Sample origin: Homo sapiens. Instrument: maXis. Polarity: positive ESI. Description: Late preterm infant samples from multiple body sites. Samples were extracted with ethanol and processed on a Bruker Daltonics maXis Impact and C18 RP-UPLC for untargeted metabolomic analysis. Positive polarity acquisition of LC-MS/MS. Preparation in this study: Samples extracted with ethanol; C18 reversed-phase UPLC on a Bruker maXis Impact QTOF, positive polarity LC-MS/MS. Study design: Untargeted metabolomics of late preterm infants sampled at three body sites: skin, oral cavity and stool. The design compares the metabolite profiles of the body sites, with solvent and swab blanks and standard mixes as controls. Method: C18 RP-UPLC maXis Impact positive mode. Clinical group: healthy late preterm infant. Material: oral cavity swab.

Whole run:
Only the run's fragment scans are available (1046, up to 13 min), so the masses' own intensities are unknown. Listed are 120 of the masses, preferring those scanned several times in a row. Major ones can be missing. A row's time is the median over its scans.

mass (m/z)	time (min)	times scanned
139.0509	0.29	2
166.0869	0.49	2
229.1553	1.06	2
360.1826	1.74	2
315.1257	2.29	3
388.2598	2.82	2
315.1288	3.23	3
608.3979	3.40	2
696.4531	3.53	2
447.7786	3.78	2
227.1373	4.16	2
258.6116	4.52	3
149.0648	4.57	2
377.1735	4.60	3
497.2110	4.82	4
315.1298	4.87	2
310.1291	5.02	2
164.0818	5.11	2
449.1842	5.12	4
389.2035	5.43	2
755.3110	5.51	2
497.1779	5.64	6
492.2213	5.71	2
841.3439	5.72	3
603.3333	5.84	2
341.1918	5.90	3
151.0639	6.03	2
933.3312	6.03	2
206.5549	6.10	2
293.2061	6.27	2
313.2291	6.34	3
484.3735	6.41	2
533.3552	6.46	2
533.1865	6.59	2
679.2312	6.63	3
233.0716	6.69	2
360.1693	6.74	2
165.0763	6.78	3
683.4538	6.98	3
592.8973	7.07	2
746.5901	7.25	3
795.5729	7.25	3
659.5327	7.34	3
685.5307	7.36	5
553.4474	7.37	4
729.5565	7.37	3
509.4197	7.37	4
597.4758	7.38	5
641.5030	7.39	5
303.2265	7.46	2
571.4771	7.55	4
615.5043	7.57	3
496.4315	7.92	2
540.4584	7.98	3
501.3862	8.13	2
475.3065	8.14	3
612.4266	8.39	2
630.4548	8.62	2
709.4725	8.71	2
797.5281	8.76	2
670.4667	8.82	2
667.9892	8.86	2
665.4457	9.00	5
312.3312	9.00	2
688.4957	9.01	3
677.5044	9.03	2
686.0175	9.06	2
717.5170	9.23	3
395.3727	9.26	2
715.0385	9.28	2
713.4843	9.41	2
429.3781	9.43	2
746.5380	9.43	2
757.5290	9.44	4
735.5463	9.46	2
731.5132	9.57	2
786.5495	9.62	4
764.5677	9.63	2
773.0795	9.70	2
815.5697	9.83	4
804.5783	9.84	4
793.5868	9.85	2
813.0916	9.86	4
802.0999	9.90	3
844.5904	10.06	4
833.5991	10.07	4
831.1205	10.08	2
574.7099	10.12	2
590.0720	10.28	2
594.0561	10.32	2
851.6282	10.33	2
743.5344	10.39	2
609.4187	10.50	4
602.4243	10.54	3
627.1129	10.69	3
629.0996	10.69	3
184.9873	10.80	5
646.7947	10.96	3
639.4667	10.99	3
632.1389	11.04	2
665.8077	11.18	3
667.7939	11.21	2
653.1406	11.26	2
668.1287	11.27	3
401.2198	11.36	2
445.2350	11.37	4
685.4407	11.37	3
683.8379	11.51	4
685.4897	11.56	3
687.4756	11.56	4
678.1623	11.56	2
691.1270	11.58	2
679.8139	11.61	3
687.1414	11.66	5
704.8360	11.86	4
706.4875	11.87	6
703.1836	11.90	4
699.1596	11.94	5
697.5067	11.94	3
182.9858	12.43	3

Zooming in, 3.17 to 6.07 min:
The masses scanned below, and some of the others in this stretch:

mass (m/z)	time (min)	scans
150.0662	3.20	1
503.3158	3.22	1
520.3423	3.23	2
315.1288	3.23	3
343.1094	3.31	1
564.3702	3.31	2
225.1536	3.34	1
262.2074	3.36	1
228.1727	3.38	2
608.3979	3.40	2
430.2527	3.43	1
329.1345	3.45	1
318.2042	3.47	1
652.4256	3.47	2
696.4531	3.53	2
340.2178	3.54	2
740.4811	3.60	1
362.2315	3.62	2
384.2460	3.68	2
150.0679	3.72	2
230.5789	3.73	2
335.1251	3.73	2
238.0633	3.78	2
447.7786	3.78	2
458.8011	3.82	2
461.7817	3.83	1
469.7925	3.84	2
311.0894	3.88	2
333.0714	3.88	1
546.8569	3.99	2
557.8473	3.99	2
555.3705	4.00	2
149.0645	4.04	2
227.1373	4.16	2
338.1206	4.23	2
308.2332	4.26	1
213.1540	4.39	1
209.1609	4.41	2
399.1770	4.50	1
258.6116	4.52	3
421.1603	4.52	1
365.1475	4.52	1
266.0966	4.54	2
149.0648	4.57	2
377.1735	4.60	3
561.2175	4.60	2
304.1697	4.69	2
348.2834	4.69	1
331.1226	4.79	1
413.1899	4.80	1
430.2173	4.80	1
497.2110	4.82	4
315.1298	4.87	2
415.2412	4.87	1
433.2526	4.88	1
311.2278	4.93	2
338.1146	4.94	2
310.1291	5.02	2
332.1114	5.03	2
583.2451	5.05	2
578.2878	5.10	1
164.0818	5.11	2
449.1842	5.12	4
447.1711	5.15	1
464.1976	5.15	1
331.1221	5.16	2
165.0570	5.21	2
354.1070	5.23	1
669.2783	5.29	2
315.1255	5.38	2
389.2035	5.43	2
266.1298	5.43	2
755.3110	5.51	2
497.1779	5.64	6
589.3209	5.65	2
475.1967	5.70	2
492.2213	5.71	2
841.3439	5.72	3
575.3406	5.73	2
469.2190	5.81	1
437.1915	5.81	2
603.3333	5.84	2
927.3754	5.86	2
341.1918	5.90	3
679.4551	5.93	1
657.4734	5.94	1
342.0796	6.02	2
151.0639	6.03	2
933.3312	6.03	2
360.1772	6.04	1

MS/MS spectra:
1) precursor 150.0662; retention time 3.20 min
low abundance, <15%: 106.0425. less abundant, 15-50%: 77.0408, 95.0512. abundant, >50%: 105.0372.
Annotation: Likely formula C7H7N3O ([M+H]+, ion C7H8N3O+). Some main peaks are unassigned, so the spectrum may be mixed.

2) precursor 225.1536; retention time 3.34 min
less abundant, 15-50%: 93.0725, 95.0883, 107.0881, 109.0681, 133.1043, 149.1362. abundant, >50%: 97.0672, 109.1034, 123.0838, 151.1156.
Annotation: No annotation.

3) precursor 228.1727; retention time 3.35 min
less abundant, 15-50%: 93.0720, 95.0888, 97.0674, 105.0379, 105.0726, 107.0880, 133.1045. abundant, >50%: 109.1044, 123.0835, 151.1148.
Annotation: Unknown.

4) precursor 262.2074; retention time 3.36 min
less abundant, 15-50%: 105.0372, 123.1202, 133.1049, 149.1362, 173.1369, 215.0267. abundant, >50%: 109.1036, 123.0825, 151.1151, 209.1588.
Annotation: Unknown.

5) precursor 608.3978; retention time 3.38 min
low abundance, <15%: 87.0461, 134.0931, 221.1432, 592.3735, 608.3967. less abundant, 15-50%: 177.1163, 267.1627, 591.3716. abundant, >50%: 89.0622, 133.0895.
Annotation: Mass differences fit NH3 to 591.3716. Fragments with one fitting formula: 87.0461 C4H7O2+.

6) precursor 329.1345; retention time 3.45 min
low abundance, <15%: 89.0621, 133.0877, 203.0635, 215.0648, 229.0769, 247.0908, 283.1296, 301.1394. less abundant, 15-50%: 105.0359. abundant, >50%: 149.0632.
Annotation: Ion formula probably C19H21O5+. This scan alone may not settle the call. Some main peaks are unassigned, so the spectrum may be mixed.

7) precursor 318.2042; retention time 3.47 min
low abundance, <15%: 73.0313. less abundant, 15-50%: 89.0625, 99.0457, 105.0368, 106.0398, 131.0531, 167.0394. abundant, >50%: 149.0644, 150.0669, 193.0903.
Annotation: Ion formula C19H28NO3+; adduct and structure open. This scan alone may not settle the call. Some main peaks are unassigned, so the spectrum may be mixed.

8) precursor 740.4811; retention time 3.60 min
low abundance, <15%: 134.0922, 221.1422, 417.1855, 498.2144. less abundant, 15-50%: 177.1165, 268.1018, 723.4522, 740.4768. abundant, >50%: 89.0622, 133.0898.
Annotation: Mass differences fit NH3 to 723.4522.

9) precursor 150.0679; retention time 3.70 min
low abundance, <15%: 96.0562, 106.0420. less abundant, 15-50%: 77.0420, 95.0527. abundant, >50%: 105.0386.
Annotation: Ranked ion formulas (unconfirmed): C4H12N3OS+ 0.09.

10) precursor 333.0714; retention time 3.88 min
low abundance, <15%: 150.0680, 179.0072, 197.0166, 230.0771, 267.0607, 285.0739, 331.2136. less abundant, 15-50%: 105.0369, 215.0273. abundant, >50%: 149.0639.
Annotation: Ranked ion formulas (unconfirmed): C16H17N2O2S2+ 0.10.

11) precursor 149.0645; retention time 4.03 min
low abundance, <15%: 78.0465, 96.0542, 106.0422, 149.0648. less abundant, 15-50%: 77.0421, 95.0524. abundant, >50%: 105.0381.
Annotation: Ranked ion formulas (unconfirmed): C6H13O2S+ 0.23.

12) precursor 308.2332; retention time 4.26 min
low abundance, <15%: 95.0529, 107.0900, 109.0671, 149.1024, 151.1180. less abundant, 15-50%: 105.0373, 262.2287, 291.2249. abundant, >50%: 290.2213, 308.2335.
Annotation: Mass differences fit H2O to 290.2213, CH2O2 to 262.2287.

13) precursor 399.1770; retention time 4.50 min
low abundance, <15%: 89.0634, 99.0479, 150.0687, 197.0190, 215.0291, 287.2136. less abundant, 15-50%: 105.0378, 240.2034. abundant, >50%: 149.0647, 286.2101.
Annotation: Ion formula probably C23H27O6+. This scan alone may not settle the call. Some main peaks are unassigned, so the spectrum may be mixed.

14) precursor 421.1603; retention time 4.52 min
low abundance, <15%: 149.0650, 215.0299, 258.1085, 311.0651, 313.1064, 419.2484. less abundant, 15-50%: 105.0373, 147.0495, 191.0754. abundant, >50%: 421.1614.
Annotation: Ion formula probably C23H26NaO6+. Another ion of the same compound would help confirm this.

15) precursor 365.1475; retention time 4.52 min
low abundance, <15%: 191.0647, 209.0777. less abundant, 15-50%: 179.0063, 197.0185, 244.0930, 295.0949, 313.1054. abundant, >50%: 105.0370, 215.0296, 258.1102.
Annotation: Ranked ion formulas (unconfirmed): C19H20F3N2O2+ 0.08.

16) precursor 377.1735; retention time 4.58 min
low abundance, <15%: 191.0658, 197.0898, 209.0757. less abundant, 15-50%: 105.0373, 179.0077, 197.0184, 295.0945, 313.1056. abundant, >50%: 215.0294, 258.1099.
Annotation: Ion formula probably C19H30KO5+. Another ion of the same compound would help confirm this. Some main peaks are unassigned, so the spectrum may be mixed.

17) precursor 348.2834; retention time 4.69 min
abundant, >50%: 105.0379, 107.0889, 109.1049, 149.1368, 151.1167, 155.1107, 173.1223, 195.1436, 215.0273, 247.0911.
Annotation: Unknown.

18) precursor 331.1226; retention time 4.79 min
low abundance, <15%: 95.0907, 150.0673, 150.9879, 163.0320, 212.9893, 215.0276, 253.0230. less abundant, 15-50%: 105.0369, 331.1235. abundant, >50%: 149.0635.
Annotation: Ranked ion formulas (unconfirmed): C16H19N4O2S+ 0.46.

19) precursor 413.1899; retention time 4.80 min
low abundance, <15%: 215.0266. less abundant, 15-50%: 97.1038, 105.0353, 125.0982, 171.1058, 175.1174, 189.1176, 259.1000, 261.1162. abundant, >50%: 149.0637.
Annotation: Fragments with one fitting formula: 125.0982 C8H13O+.

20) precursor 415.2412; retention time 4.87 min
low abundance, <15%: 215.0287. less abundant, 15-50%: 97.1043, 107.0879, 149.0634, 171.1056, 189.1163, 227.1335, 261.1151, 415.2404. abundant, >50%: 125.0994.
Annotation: No annotation.

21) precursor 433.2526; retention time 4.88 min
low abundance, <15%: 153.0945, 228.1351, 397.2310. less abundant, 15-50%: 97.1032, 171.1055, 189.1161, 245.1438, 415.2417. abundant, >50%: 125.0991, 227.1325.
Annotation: Mass differences fit H2O to 415.2417, 2 H2O to 397.2310. Fragments with one fitting formula: 97.1032 C7H13+.

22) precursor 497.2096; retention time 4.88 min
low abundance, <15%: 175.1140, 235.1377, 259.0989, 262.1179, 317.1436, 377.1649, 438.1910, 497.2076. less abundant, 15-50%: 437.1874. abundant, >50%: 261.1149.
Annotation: Ranked ion formulas (unconfirmed): C27H33N2O5S+ 0.09. Mass differences fit C2H4O2 to 437.1874.

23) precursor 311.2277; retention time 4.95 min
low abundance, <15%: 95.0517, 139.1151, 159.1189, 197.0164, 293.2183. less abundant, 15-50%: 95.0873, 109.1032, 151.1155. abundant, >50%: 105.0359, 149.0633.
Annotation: Mass differences fit H2O to 293.2183. Fragments with one fitting formula: 109.1032 C8H13+, 95.0873 C7H11+.

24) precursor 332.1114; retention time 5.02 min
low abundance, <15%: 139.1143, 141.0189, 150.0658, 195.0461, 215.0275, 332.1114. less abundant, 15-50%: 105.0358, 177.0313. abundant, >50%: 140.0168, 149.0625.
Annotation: Ranked ion formulas (unconfirmed): C11H23N3NaO3S2+ 0.20.

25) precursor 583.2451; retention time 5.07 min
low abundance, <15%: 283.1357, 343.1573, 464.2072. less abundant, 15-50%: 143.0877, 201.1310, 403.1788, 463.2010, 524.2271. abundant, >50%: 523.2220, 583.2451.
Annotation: Ion formula probably C28H39O13+. This scan alone may not settle the call. Estimated probability 0.70.
Peaks: 283.1357 C18H19O3+; 463.2010 C24H31O9+ (loss of C4H8O4); 523.2220 C26H35O11+ (loss of C2H4O2); 583.2451 C28H39O13+ (precursor)

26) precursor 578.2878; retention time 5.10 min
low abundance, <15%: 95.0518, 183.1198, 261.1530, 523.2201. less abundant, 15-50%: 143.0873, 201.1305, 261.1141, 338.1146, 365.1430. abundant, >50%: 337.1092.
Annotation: Ion formula probably C26H44NO13+. This scan alone may not settle the call. Some main peaks are unassigned, so the spectrum may be mixed.

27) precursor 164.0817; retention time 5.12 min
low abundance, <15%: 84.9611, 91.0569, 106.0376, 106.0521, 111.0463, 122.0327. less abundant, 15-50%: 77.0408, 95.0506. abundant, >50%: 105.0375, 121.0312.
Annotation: Ion formula probably C8H10N3O+. Some main peaks are unassigned, so the spectrum may be mixed.

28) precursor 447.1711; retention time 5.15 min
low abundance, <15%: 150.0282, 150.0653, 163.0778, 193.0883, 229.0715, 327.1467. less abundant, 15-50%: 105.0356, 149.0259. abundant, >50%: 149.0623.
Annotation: Ion formula probably C23H27O9+. Another ion of the same compound would help confirm this. Some main peaks are unassigned, so the spectrum may be mixed.

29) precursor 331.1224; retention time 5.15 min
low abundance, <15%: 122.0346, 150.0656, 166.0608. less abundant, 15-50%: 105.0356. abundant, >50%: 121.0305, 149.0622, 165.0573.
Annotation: Ranked ion formulas (unconfirmed): C16H19N4O2S+ 0.51. If right, neutral C16H18N4O2S, [M+H]+.

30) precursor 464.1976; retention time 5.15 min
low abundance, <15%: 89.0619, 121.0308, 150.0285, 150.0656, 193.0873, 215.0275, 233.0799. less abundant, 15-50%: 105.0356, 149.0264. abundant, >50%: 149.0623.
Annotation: Ion formula probably C23H30NO9+. This scan alone may not settle the call. Some main peaks are unassigned, so the spectrum may be mixed.

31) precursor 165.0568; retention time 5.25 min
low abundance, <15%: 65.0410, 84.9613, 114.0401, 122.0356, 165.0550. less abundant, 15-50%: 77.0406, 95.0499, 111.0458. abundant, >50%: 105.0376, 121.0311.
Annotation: Ion formula C9H9O3+; adduct and structure open. Some main peaks are unassigned, so the spectrum may be mixed.

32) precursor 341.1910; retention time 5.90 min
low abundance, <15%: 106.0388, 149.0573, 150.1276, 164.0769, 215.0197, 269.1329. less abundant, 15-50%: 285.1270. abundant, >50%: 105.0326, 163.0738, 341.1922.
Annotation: Mass differences fit C4H8 to 285.1270.

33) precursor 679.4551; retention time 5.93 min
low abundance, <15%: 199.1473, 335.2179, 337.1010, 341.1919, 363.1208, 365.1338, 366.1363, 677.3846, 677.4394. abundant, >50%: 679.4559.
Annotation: Ranked ion formulas (unconfirmed): C35H68O10P+ 0.14.

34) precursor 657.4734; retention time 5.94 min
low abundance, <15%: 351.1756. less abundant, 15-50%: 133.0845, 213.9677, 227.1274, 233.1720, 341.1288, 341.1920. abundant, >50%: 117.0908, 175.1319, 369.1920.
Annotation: Ion formula probably C33H69O12+. This spectrum alone may not be enough to confirm it. Estimated probability 0.63.
Peaks: 117.0908 C6H13O2+; 133.0845 C6H13O3+; 175.1319 C9H19O3+; 227.1274 C12H19O4+
Ranked candidates for C33H68O12 [M+H]+: PPG (11), CC(O)COC(C)COC(C)COC(C)COC(C)COC(C)COC(C)COC(C)COC(C)COC(C)COC(C)CO (45%); something else (55%)

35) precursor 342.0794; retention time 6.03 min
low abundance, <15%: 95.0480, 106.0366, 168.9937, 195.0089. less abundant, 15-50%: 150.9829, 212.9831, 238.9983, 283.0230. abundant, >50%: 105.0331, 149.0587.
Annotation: Unknown.

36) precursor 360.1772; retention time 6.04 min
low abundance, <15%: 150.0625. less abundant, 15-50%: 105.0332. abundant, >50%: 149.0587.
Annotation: Ion formula probably C20H26NO5+. This scan alone may not settle the call. Estimated probability 0.87.
Peaks: 105.0332 C7H5O+; 149.0587 C9H9O2+

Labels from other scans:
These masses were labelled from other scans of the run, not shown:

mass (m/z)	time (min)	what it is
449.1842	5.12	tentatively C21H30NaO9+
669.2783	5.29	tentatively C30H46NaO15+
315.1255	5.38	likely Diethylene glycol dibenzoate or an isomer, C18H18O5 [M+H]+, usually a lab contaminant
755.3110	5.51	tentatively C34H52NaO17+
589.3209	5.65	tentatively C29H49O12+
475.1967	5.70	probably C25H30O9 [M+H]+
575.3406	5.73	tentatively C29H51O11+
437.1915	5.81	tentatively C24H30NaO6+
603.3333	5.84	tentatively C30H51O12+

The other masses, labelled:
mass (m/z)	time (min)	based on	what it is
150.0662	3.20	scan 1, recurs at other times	probably C7H7N3O [M+H]+ (the spectrum may be mixed) (perhaps background, or a peak's tail)
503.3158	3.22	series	probably an ethoxylated polymer, in a series with steps of C2H4O
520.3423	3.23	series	probably an ethoxylated polymer, in a series with steps of C2H4O
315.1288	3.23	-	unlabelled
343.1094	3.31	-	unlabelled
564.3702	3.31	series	probably an ethoxylated polymer, in a series with steps of C2H4O
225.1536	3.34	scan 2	unlabelled
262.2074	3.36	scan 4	unlabelled
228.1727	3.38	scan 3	unlabelled
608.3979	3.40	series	probably an ethoxylated polymer, in a series with steps of C2H4O
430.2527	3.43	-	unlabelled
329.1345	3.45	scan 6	tentatively C19H21O5+ (the spectrum may be mixed)
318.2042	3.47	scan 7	probably C19H28NO3+ (the spectrum may be mixed)
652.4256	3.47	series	probably an ethoxylated polymer, in a series with steps of C2H4O
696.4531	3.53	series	probably an ethoxylated polymer, in a series with steps of C2H4O
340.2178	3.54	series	probably an ethoxylated polymer, in a series with steps of C2H4O
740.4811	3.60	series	probably an ethoxylated polymer, in a series with steps of C2H4O
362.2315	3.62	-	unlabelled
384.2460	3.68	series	probably an ethoxylated polymer, in a series with steps of C2H4O
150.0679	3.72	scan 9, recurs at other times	unlabelled (perhaps background, or a peak's tail)
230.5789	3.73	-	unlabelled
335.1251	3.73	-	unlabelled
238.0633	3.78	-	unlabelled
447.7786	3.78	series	probably an ethoxylated polymer, in a series with steps of C2H4O
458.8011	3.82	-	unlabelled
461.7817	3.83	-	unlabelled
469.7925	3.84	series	probably an ethoxylated polymer, in a series with steps of C2H4O
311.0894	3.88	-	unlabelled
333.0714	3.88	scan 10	unlabelled
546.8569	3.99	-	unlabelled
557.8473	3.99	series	probably an ethoxylated polymer, in a series with steps of C2H4O
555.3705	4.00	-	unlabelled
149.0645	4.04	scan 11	unlabelled
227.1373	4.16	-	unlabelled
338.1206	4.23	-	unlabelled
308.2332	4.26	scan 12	unlabelled
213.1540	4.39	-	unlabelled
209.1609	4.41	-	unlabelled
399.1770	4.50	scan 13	tentatively C23H27O6+ (the spectrum may be mixed)
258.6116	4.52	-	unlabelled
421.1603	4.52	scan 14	tentatively C23H26NaO6+
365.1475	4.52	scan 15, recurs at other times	unlabelled (perhaps background, or a peak's tail)
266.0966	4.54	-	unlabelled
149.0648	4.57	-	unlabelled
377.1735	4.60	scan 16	tentatively C19H30KO5+ (the spectrum may be mixed)
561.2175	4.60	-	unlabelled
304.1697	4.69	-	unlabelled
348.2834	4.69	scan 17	unlabelled
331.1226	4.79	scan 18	unlabelled
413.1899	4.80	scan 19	unlabelled
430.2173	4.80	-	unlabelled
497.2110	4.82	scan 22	unlabelled
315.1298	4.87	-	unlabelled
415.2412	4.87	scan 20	unlabelled
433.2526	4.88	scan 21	unlabelled
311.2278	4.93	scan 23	unlabelled
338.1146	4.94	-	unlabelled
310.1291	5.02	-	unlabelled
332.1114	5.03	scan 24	unlabelled
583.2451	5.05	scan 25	tentatively C28H39O13+
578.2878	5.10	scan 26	tentatively C26H44NO13+ (the spectrum may be mixed)
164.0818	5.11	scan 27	tentatively C8H10N3O+ (the spectrum may be mixed)
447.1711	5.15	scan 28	tentatively C23H27O9+ (the spectrum may be mixed)
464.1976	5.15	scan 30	tentatively C23H30NO9+ (the spectrum may be mixed)
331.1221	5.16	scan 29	unlabelled
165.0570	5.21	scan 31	probably C9H9O3+ (the spectrum may be mixed)
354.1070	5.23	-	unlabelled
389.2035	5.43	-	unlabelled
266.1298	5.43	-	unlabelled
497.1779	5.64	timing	probably [M+Na]+ of the molecule that gives 475.1967 (C25H30O9)
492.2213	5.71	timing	probably [M+NH4]+ of the molecule that gives 475.1967 (C25H30O9)
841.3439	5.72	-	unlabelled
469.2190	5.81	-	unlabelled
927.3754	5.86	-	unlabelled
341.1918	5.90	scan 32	unlabelled
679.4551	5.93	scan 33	unlabelled
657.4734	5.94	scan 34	tentatively C33H69O12+
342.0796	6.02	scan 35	unlabelled
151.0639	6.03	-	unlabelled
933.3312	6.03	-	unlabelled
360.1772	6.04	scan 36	tentatively C20H26NO5+

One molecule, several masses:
- At 5.70 min, 3 masses probably come from one molecule, C25H30O9: 475.1967 [M+H]+, 497.1779 [M+Na]+ and 492.2213 [M+NH4]+.